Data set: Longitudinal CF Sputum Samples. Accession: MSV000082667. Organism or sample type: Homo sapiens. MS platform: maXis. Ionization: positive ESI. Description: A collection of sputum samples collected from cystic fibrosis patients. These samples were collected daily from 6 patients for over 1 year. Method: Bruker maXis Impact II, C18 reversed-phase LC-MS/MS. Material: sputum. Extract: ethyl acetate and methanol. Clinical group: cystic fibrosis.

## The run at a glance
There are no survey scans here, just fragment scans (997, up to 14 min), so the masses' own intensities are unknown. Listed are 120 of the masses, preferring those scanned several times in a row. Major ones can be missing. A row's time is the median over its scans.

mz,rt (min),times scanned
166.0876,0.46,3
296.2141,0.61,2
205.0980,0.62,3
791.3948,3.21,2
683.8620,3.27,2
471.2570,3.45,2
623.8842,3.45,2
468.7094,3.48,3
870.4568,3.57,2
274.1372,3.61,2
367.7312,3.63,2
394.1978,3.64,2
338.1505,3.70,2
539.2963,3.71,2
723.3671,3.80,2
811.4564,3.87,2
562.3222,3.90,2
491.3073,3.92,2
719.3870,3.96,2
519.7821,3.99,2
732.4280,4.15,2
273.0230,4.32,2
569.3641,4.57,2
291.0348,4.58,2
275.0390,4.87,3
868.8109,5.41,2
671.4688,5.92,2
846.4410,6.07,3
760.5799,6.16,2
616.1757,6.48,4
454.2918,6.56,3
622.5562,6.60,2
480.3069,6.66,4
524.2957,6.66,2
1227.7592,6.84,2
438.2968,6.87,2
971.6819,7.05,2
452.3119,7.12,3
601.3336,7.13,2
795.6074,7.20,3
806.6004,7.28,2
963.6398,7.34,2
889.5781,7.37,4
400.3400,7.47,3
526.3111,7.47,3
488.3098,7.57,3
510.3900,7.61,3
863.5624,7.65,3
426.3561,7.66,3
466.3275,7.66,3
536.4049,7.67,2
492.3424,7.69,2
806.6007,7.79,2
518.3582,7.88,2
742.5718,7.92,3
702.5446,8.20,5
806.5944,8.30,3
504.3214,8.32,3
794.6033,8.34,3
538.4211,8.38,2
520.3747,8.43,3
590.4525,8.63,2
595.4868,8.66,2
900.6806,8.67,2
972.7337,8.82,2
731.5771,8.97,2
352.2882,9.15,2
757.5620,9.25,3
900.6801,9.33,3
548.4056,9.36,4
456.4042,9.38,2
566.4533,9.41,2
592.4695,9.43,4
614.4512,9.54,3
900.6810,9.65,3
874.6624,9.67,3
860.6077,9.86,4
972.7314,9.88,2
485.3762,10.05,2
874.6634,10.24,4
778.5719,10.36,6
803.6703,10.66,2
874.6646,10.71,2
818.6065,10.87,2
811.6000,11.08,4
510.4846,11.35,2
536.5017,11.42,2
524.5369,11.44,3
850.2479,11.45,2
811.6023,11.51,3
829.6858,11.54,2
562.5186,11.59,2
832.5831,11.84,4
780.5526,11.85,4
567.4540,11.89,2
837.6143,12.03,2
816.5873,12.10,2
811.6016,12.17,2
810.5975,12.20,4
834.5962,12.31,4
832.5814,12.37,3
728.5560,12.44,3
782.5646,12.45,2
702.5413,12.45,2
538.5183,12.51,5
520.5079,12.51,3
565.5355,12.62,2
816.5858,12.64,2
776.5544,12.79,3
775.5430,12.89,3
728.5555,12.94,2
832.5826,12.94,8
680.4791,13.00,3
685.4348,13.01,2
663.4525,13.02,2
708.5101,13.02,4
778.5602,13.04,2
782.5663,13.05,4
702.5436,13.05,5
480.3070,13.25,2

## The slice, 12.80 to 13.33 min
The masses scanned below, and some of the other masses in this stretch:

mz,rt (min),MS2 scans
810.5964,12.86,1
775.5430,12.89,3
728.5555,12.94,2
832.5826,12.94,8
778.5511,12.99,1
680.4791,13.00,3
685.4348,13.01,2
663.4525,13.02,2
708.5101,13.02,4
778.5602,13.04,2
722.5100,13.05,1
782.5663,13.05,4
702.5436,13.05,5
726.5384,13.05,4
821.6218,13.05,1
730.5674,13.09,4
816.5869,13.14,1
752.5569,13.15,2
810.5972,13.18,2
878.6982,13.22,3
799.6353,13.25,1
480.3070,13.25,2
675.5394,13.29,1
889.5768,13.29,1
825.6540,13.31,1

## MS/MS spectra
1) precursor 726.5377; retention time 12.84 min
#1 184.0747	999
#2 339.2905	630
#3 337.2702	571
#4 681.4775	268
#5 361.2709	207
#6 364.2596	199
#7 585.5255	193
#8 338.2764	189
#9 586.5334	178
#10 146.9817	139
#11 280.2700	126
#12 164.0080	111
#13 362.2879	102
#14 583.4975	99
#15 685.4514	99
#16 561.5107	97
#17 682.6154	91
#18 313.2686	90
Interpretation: Tentative composition C41H77NO7P+.

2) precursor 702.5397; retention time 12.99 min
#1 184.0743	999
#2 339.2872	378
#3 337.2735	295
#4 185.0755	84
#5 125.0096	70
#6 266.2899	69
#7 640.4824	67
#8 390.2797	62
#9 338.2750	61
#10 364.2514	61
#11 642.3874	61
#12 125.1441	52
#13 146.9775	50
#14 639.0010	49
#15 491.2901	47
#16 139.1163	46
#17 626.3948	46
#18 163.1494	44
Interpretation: Tentative composition C39H77NO7P+.

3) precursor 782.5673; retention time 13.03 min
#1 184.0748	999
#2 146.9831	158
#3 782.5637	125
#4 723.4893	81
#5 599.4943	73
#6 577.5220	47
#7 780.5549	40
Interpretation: Ion formula C42H82NNaO8P+; adduct and structure open. Likely class: Glycerophospholipids.

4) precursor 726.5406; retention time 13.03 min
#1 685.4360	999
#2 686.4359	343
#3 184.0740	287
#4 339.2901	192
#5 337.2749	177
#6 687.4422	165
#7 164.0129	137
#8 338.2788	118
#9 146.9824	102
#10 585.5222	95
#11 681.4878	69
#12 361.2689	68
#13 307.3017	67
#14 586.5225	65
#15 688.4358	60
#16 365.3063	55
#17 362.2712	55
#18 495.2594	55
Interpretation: Ion formula C41H77NO7P+; adduct and structure open. This scan alone may not settle the call. Some main peaks are unassigned, so the spectrum may be mixed.

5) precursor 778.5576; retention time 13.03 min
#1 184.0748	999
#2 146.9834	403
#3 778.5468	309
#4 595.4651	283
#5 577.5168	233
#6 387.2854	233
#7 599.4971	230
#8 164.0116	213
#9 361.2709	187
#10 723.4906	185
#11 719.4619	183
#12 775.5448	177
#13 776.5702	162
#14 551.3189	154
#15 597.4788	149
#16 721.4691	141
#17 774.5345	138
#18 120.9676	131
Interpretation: Tentative composition C41H81NO10P+.

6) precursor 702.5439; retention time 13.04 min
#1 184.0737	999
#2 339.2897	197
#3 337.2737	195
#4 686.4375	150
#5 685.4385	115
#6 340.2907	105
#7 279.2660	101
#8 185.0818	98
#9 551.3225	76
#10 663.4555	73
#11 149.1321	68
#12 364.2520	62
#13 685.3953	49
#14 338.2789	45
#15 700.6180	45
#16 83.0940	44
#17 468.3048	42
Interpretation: Tentative composition C39H77NO7P+.

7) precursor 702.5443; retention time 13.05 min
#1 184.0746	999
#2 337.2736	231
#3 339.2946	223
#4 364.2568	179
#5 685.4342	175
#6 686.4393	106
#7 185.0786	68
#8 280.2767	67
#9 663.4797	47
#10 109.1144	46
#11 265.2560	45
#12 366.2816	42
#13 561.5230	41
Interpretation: Ion formula C39H77NO7P+; adduct and structure open.

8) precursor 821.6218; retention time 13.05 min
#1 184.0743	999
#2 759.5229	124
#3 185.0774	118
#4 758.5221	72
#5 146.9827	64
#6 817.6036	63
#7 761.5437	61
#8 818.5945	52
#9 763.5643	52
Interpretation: Tentatively the lipid PC O-40:6 (C48H86NO7P, [M+H]+). What was isolated is the M+1 isotope of that ion.

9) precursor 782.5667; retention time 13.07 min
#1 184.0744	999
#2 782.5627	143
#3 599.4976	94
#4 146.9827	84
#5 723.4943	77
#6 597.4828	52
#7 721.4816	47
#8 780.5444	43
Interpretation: Ion formula C42H82NNaO8P+; adduct and structure open.

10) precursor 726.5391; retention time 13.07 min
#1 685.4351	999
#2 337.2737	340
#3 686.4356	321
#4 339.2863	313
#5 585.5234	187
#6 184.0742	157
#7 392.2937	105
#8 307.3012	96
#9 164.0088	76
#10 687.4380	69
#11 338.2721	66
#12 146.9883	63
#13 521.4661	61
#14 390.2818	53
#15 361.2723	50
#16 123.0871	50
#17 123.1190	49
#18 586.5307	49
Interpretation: Ion formula C41H77NO7P+; adduct and structure open. This scan alone may not settle the call. Some main peaks are unassigned, so the spectrum may be mixed.

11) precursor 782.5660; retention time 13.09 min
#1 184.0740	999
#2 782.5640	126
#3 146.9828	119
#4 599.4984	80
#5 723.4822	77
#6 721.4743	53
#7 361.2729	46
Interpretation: Tentative composition C42H82NNaO8P+.

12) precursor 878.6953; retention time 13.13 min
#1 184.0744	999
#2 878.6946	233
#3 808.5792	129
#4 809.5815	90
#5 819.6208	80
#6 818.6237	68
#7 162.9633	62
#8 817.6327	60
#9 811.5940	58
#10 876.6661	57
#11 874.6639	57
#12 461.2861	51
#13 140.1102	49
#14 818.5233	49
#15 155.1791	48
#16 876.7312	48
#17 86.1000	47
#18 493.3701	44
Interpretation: Likely formula C52H96NO7P ([M+H]+, ion C52H97NO7P+).

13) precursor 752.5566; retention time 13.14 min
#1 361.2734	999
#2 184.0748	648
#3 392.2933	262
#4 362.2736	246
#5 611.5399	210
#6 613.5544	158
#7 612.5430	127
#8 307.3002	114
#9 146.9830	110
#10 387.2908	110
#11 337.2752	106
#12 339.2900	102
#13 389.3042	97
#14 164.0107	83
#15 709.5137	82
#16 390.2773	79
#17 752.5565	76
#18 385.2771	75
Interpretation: Ion formula C41H80NNaO7P+; adduct and structure open. Another ion of the same compound would help confirm this.

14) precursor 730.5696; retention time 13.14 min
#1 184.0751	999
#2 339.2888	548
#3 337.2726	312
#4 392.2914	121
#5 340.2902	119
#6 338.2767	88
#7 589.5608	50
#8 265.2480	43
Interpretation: Ion formula C41H81NO7P+; adduct and structure open. Likely class: Glycerophospholipids.

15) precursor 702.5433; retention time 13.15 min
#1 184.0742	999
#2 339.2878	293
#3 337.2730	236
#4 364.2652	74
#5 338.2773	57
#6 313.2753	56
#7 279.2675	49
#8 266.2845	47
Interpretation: Ion formula C39H77NO7P+; adduct and structure open. Likely class: Glycerophospholipids.

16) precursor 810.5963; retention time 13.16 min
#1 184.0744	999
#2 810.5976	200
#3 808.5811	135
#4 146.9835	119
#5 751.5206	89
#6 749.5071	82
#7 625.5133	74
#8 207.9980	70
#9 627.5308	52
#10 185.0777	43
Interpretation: Ion formula C44H86NNaO8P+; adduct and structure open.

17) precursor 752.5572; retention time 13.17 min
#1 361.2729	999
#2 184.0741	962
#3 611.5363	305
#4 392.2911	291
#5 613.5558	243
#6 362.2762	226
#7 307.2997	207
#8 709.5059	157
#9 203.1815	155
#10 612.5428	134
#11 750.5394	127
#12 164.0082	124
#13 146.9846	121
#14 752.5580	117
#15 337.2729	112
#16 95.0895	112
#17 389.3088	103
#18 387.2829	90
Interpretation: Ion formula C41H80NNaO7P+; adduct and structure open. Another ion of the same compound would help confirm this.

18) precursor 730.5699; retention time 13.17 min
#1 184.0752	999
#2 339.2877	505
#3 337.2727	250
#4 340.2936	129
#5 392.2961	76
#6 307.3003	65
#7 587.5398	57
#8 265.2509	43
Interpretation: Ion formula C41H81NO7P+; adduct and structure open.

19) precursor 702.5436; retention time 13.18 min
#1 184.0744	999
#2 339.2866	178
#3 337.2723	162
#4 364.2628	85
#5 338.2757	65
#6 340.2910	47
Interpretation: Ion formula C39H77NO7P+; adduct and structure open. Likely class: Glycerophospholipids.

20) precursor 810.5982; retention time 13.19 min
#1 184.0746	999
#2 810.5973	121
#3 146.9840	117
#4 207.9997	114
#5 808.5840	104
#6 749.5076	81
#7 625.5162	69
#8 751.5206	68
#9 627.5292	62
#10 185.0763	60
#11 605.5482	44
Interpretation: Ion formula C44H86NNaO8P+; adduct and structure open. Likely class: Glycerophospholipids.

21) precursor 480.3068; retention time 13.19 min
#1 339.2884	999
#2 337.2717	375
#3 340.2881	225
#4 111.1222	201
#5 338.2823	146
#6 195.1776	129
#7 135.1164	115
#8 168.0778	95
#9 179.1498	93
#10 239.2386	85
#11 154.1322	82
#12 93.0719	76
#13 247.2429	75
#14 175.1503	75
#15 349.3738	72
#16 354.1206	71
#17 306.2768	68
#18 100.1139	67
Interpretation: LPE 18:1, C23H46NO7P, [M+H]+; lysophosphatidylethanolamine by its class-specific fragments. Double-bond position and branching are not determined.

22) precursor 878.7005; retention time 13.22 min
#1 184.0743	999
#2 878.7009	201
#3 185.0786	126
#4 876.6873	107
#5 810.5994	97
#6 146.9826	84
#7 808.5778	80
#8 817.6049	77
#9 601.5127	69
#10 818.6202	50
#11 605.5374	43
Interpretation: Probably PC O-44:5, C52H96NO7P, as [M+H]+.

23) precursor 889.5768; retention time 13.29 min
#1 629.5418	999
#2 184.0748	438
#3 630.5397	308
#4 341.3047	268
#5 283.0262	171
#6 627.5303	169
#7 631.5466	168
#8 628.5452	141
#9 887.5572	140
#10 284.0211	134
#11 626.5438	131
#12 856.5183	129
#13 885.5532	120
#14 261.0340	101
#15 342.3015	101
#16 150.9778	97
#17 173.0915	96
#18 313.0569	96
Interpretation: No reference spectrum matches. No confident formula.

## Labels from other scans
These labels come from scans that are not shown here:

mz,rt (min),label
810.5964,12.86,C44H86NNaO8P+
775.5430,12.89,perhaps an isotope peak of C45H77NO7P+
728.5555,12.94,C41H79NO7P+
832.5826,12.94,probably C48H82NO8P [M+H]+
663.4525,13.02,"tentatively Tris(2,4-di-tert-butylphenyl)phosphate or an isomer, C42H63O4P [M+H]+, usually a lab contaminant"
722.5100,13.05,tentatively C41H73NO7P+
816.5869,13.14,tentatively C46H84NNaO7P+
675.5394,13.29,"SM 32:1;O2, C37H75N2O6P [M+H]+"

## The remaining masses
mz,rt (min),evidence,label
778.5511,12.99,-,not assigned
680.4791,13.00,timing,"probably [M+NH4]+ of the molecule that gives 663.4525 (tentatively Tris(2,4-di-tert-butylphenyl)phosphate or an isomer), usually a lab contaminant"
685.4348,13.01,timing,"probably [M+Na]+ of the molecule that gives 663.4525 (tentatively Tris(2,4-di-tert-butylphenyl)phosphate or an isomer), usually a lab contaminant"
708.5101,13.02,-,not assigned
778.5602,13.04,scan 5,tentatively C41H81NO10P+
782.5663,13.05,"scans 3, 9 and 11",C42H82NNaO8P+
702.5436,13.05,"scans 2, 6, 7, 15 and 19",tentatively C39H77NO7P+
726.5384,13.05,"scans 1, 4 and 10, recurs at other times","tentatively C41H77NO7P+ (perhaps background, or a peak's tail)"
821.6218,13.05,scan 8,perhaps an isotope peak of C48H87NO7P+
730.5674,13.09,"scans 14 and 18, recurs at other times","C41H81NO7P+ (perhaps background, or a peak's tail)"
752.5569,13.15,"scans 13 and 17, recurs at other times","probably C41H80NNaO7P+ (perhaps background, or a peak's tail)"
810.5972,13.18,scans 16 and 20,C44H86NNaO8P+
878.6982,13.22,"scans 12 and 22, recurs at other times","likely PC O-44:5, C52H96NO7P [M+H]+ (perhaps background, or a peak's tail)"
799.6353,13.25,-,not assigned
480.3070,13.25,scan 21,"LPE 18:1, C23H46NO7P [M+H]+"
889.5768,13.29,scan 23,not assigned
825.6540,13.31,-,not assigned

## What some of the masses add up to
- At 13.02 min, 3 masses probably come from one molecule, tentatively Tris(2,4-di-tert-butylphenyl)phosphate or an isomer (C42H63O4P), usually a lab contaminant: 663.4525 [M+H]+, 685.4348 [M+Na]+ and 680.4791 [M+NH4]+.